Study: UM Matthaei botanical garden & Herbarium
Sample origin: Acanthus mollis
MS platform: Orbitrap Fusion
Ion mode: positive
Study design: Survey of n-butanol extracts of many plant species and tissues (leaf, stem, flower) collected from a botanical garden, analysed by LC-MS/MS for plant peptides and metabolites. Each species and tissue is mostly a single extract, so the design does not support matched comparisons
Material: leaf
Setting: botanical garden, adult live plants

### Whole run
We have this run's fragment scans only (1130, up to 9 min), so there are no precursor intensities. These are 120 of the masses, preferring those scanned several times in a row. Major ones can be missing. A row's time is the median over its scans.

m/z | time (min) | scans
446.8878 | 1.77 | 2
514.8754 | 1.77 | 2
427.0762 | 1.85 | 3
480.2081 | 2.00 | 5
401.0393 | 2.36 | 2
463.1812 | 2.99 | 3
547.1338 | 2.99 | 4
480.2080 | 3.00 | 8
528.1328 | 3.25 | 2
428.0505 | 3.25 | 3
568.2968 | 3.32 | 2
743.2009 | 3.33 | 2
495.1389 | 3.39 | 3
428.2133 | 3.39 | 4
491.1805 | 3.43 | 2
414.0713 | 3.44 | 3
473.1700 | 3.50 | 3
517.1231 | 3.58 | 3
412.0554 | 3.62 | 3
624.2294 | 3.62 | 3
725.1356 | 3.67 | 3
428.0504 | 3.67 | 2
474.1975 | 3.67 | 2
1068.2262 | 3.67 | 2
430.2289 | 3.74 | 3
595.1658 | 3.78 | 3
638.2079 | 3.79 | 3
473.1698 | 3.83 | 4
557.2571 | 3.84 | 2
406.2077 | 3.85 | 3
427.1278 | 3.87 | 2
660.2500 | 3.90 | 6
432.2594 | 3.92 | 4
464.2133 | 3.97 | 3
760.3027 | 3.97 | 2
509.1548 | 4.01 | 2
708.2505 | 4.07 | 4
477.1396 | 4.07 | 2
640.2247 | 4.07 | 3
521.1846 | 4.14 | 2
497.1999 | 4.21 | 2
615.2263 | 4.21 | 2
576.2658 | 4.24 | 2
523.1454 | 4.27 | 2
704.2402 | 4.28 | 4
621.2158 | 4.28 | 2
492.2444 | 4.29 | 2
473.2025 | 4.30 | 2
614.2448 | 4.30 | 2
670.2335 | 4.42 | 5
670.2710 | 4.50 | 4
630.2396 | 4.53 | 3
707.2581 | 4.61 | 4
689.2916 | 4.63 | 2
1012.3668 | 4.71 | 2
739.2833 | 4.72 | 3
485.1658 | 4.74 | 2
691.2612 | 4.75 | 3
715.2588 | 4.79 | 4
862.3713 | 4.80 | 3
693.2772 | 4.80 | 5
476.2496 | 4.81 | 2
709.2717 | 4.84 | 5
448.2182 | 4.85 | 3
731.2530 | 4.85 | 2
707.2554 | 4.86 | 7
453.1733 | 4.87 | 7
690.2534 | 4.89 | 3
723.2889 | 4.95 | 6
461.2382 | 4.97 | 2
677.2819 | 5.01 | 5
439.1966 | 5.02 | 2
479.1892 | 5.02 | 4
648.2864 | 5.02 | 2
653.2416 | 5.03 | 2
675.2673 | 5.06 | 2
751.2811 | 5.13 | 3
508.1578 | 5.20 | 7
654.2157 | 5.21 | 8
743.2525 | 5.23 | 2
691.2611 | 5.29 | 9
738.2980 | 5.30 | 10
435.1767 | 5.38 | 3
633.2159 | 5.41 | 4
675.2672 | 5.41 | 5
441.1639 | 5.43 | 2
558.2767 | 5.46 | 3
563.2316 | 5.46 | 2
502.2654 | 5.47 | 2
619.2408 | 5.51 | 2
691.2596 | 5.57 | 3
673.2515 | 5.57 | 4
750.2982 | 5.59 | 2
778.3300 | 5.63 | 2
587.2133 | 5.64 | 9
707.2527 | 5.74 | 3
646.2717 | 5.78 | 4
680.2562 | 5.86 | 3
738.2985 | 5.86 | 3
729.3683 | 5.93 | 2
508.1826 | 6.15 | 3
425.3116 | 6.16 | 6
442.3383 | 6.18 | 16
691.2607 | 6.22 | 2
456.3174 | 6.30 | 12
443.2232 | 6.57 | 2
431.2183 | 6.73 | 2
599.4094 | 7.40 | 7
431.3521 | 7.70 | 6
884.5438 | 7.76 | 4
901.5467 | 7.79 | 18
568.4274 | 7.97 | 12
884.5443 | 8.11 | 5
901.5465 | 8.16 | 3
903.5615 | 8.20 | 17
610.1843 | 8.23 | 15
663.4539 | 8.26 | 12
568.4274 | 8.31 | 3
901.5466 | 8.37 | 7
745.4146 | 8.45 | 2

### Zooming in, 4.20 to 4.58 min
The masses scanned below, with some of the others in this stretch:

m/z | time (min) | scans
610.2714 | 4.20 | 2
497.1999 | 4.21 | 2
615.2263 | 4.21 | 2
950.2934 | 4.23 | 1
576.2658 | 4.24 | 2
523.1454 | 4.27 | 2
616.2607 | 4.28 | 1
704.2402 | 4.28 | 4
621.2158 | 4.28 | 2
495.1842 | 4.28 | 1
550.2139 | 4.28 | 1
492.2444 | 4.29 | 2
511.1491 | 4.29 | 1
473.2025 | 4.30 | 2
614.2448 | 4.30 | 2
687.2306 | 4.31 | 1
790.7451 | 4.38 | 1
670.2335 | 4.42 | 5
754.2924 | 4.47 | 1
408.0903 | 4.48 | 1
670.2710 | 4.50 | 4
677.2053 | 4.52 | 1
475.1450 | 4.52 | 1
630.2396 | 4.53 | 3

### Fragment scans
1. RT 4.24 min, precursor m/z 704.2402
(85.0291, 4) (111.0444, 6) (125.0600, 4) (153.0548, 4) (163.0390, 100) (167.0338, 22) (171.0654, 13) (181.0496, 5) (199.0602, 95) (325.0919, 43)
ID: C30H42NO18+; most likely C30H38O18 as [M+NH4]+. No structure assigned.
Fragment ions: 325.0919 = C15H17O8+ | 199.0602 = C9H11O5+ | 181.0496 = C9H9O4+ | 171.0654 = C8H11O4+ | 167.0338 = C8H7O4+ | 163.0390 = C9H7O3+ | 153.0548 = C8H9O3+ | 125.0600 = C7H9O2+ | 111.0444 = C6H7O2+

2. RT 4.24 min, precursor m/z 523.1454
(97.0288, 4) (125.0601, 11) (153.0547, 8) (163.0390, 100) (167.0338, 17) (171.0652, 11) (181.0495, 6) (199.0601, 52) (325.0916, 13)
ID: C24H27O13+; most likely C24H26O13 as [M+H]+. No structure assigned.
Fragment ions: 325.0916 = C15H17O8+ | 199.0601 = C9H11O5+ | 181.0495 = C9H9O4+ | 171.0652 = C8H11O4+ | 167.0338 = C8H7O4+ | 163.0390 = C9H7O3+ | 153.0547 = C8H9O3+ | 125.0601 = C7H9O2+ | 97.0288 = C5H5O2+

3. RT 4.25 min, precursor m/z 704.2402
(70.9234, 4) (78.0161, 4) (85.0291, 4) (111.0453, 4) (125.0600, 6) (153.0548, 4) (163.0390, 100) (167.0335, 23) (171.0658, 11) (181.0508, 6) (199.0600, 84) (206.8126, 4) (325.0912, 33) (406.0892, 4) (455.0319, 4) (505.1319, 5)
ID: C30H42NO18+; most likely C30H38O18 as [M+NH4]+. No structure assigned.
Fragment ions: 199.0600 = C9H11O5+ | 181.0508 = C9H9O4+ | 171.0658 = C8H11O4+ | 167.0335 = C8H7O4+ | 163.0390 = C9H7O3+ | 125.0600 = C7H9O2+

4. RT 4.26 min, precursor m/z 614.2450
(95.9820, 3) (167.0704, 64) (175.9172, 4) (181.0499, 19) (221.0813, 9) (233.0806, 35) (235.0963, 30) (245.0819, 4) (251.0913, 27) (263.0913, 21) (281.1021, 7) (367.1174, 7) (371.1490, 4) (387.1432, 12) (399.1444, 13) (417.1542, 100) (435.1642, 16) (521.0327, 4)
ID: C28H40NO14+; most likely C28H36O14 as [M+NH4]+. No structure assigned. Class: Lignan glycosides.
Possible structures for C28H36O14 [M+NH4]+ (probability): COc1cc(C2OCC(C(=O)c3c(OC)cc(OC4OC(CO)C(O)C(O)C4O)cc3OC)C2CO)cc(OC)c1O (6%) | COc1cc(C2OC(C(=O)c3cc(OC)c(OC4OC(CO)C(O)C(O)C4O)c(OC)c3)CC2CO)cc(OC)c1O (6%) | COc1cc(C2OCC3(OC4OC(CO)C(O)C(O)C4O)C(c4cc(OC)c(O)c(OC)c4)OCC23)cc(OC)c1O (5%) | other (83%)
Fragment ions: 417.1542 = C22H25O8+ | 387.1432 = C21H23O7+ | 371.1490 = C21H23O6+ | 281.1021 = C14H17O6+ | 263.0913 = C14H15O5+ | 251.0913 = C13H15O5+ | 245.0819 = C14H13O4+ | 235.0963 = C13H15O4+ | 233.0806 = C13H13O4+ | 221.0813 = C12H13O4+ | 181.0499 = C9H9O4+ | 167.0704 = C9H11O3+

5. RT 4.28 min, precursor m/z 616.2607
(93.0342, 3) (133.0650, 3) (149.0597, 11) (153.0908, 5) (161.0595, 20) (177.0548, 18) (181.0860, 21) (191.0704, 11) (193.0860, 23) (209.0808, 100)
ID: Tentatively COc1cc(C=CCO)cc(OC)c1OC(CO)C(O)c1cc(OC)c(OC2OC(CO)C(O)C(O)C2O)c(OC)c1 or a related isomer (C28H38O14, [M+NH4]+). Class: Lignan glycosides.
Possible structures for C28H38O14 [M+NH4]+ (probability): COc1cc(C=CCO)cc(OC)c1OC(CO)C(O)c1cc(OC)c(OC2OC(CO)C(O)C(O)C2O)c(OC)c1 (11%) | COc1cc(C(O)C(COC2OC(CO)C(O)C(O)C2O)Oc2c(OC)cc(C=CCO)cc2OC)cc(OC)c1O (9%) | COc1cc(C(O)C(CO)Oc2c(OC)cc(C=CCOC3OC(CO)C(O)C(O)C3O)cc2OC)cc(OC)c1O (4%) | COc1cc(C(O)C(COC2C(O)OC(CO)C(O)C2O)Oc2c(OC)cc(C=CCO)cc2OC)cc(OC)c1O (3%) | other (73%)
Fragment ions: 209.0808 = C11H13O4+ | 193.0860 = C11H13O3+ | 191.0704 = C11H11O3+ | 181.0860 = C10H13O3+ | 177.0548 = C10H9O3+ | 161.0595 = C10H9O2+ | 153.0908 = C9H13O2+ | 149.0597 = C9H9O2+

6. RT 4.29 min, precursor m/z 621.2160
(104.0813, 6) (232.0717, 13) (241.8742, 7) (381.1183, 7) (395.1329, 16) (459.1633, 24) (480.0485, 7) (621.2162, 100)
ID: Elutes with scan 5, and the two masses fit one molecule, C28H38O14, as [M+NH4]+ there and [M+Na]+ here. That would make the ion C28H38NaO14+.
Possible structures for C28H38O14 [M+Na]+ (probability): COc1cc(C=CCO)cc(OC)c1OC(CO)C(O)c1cc(OC)c(OC2OC(CO)C(O)C(O)C2O)c(OC)c1 (44%) | COc1cc(C(O)C(COC2OC(CO)C(O)C(O)C2O)Oc2c(OC)cc(CC=CO)cc2OC)cc(OC)c1O (4%) | COc1cc(OC(CO)C(O)c2cc(OC)c(OC3OC(CO)C(O)C(O)C3O)c(OC)c2)c(OC)cc1C=CCO (4%) | other (48%)
Fragment ions: 621.2162 = C28H38NaO14+ precursor | 459.1633 = C22H28NaO9+ | 395.1329 = C17H24NaO9+ | 381.1183 = C18H21O9+ | 232.0717 = C11H13NaO4+•

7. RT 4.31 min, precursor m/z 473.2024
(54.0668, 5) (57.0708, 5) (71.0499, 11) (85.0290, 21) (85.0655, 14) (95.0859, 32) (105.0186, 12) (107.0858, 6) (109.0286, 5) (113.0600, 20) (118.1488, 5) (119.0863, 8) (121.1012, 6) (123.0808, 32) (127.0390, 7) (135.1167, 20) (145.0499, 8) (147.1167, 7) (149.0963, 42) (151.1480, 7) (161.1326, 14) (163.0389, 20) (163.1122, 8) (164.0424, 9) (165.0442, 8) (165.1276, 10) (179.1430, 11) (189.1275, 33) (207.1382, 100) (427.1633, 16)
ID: C22H33O11+; most likely C22H32O11 as [M+H]+. No structure assigned.
Fragment ions: 207.1382 = C13H19O2+ | 189.1275 = C13H17O+ | 179.1430 = C12H19O+ | 165.1276 = C11H17O+ | 163.1122 = C11H15O+ | 163.0389 = C9H7O3+ | 161.1326 = C12H17+ | 151.1480 = C11H19+ | 149.0963 = C10H13O+ | 147.1167 = C11H15+ | 145.0499 = C6H9O4+ | 135.1167 = C10H15+ | 127.0390 = C6H7O3+ | 123.0808 = C8H11O+ | 121.1012 = C9H13+ | 119.0863 = C9H11+ | 113.0600 = C6H9O2+ | 109.0286 = C6H5O2+ | 107.0858 = C8H11+ | 105.0186 = C3H5O4+ | 95.0859 = C7H11+ | 85.0655 = C5H9O+ | 85.0290 = C4H5O2+ | 71.0499 = C4H7O+ | 57.0708 = C4H9+

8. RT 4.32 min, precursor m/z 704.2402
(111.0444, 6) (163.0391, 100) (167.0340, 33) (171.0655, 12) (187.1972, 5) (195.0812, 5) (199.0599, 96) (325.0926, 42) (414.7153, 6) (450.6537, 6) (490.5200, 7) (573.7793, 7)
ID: C30H42NO18+; most likely C30H38O18 as [M+NH4]+. No structure assigned.
Fragment ions: 325.0926 = C15H17O8+ | 199.0599 = C9H11O5+ | 195.0812 = C14H11O+ | 171.0655 = C8H11O4+ | 167.0340 = C8H7O4+ | 163.0391 = C9H7O3+ | 111.0444 = C6H7O2+

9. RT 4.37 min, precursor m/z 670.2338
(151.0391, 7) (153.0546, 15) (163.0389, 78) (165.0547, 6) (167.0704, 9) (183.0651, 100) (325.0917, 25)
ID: C30H40NO16+; most likely C30H36O16 as [M+NH4]+. No structure assigned.
Fragment ions: 325.0917 = C15H17O8+ | 183.0651 = C9H11O4+ | 167.0704 = C9H11O3+ | 165.0547 = C9H9O3+ | 163.0389 = C9H7O3+ | 153.0546 = C8H9O3+ | 151.0391 = C8H7O3+

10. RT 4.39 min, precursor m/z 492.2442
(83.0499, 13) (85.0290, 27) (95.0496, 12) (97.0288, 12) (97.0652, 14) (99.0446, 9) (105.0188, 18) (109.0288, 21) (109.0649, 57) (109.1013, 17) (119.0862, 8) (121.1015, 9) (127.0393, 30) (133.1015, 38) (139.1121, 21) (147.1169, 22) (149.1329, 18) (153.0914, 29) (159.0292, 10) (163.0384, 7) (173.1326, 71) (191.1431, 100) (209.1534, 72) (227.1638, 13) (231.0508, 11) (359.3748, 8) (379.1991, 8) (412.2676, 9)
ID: C22H38NO11+; most likely C22H34O11 as [M+NH4]+. No structure assigned.
Fragment ions: 231.0508 = C9H11O7+ | 227.1638 = C13H23O3+ | 209.1534 = C13H21O2+ | 191.1431 = C13H19O+ | 173.1326 = C13H17+ | 163.0384 = C9H7O3+ | 159.0292 = C6H7O5+ | 153.0914 = C9H13O2+ | 149.1329 = C11H17+ | 147.1169 = C11H15+ | 139.1121 = C9H15O+ | 133.1015 = C10H13+ | 127.0393 = C6H7O3+ | 121.1015 = C9H13+ | 119.0862 = C9H11+ | 109.1013 = C8H13+ | 109.0649 = C7H9O+ | 109.0288 = C6H5O2+ | 105.0188 = C3H5O4+ | 99.0446 = C5H7O2+ | 97.0652 = C6H9O+ | 97.0288 = C5H5O2+ | 95.0496 = C6H7O+ | 85.0290 = C4H5O2+ | 83.0499 = C5H7O+

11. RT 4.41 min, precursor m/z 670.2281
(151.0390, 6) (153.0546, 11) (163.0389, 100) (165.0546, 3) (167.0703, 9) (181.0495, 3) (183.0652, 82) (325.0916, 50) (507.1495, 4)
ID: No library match. Candidate ion formulas, none certain: C37H36NO11+ 0.12. Low-mass fragments fit 153.0546 C8H9O3+.

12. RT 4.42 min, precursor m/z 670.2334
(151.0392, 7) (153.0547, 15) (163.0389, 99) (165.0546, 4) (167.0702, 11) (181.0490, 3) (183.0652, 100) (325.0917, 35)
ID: C30H40NO16+; most likely C30H36O16 as [M+NH4]+. No structure assigned.
Fragment ions: 325.0917 = C15H17O8+ | 183.0652 = C9H11O4+ | 167.0702 = C9H11O3+ | 165.0546 = C9H9O3+ | 163.0389 = C9H7O3+ | 153.0547 = C8H9O3+ | 151.0392 = C8H7O3+

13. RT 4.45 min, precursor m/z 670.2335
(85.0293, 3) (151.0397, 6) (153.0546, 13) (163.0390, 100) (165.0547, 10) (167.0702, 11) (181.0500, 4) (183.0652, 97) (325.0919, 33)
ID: C30H40NO16+; most likely C30H36O16 as [M+NH4]+. No structure assigned.
Fragment ions: 325.0919 = C15H17O8+ | 183.0652 = C9H11O4+ | 167.0702 = C9H11O3+ | 165.0547 = C9H9O3+ | 163.0390 = C9H7O3+ | 153.0546 = C8H9O3+ | 151.0397 = C8H7O3+

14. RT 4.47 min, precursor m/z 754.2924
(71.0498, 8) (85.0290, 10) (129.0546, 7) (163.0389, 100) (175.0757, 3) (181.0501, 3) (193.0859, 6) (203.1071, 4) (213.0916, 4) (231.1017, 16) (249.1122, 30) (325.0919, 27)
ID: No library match. Candidate ion formulas, none certain: C35H48NO17+ 0.77. The first would be C35H44O17 as [M+NH4]+. Assuming C35H48NO17+: assigned product ions: 325.0919 C15H17O8+, 249.1122 C14H17O4+, 231.1017 C14H15O3+, 193.0859 C11H13O3+, 163.0389 C9H7O3+, 129.0546 C6H9O3+, 85.0290 C4H5O2+, 71.0498 C4H7O+.

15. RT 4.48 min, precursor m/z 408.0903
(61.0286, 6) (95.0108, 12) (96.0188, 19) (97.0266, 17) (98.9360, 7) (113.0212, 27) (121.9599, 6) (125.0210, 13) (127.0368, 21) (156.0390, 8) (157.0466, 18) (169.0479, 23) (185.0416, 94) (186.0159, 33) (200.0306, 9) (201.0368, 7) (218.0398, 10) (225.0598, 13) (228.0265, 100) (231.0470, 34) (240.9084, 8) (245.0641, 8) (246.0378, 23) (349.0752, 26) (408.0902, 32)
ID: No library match. No confident formula. Mass differences fit C6H10O5 to 246.0378, C6H12O6 to 228.0265. Low-mass fragments fit 61.0286 C2H5O2+.

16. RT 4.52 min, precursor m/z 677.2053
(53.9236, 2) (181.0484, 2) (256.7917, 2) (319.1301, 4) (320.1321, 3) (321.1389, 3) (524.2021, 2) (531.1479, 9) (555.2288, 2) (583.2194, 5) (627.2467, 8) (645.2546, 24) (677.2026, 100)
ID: Tentative composition C30H38NaO16+. This scan alone may not settle the call.

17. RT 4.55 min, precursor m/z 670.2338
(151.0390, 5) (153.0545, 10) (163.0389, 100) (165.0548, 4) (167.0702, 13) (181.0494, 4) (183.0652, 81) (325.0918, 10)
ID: C30H40NO16+; most likely C30H36O16 as [M+NH4]+. No structure assigned.
Fragment ions: 325.0918 = C15H17O8+ | 183.0652 = C9H11O4+ | 167.0702 = C9H11O3+ | 165.0548 = C9H9O3+ | 163.0389 = C9H7O3+ | 153.0545 = C8H9O3+ | 151.0390 = C8H7O3+

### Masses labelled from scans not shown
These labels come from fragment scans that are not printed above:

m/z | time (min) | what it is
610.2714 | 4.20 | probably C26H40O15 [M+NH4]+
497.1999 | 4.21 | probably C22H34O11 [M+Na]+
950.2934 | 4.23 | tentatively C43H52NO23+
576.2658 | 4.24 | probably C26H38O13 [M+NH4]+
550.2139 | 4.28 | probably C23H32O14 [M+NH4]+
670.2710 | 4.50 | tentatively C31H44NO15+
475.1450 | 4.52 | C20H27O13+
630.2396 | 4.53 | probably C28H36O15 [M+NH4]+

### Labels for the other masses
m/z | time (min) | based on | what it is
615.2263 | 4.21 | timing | probably [M+Na]+ of the molecule that gives 610.2714 (C26H40O15)
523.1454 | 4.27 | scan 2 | probably C24H26O13 [M+H]+
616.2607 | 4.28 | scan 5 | tentatively COc1cc(C=CCO)cc(OC)c1OC(CO)C(O)c1cc(OC)c(OC2OC(CO)C(O)C(O)C2O)c(OC)c1 or an isomer, C28H38O14 [M+NH4]+
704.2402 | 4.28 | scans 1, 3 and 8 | probably C30H38O18 [M+NH4]+
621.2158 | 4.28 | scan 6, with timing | probably [M+Na]+ of the molecule that gives 616.2607 (C28H38O14)
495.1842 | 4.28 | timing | probably [M+Na]+ of the molecule that gives 473.2025 (C22H32O11)
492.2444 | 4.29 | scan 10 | probably C22H34O11 [M+NH4]+
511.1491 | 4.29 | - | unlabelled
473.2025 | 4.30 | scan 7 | probably C22H32O11 [M+H]+
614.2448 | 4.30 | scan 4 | probably C28H36O14 [M+NH4]+
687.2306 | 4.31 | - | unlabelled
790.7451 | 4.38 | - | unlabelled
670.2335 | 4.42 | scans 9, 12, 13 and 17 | probably C30H36O16 [M+NH4]+
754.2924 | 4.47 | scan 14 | unlabelled
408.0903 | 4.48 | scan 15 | unlabelled
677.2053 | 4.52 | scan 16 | tentatively C30H38NaO16+

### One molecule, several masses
- At 4.20 min, 2 masses probably come from one molecule, C26H40O15: 610.2714 [M+NH4]+ and 615.2263 [M+Na]+.
- At 4.28 min, 2 masses probably come from one molecule, tentatively COc1cc(C=CCO)cc(OC)c1OC(CO)C(O)c1cc(OC)c(OC2OC(CO)C(O)C(O)C2O)c(OC)c1 or an isomer (C28H38O14): 616.2607 [M+NH4]+ and 621.2158 [M+Na]+.
- At 4.30 min, 2 masses probably come from one molecule, C22H32O11: 473.2025 [M+H]+ and 495.1842 [M+Na]+.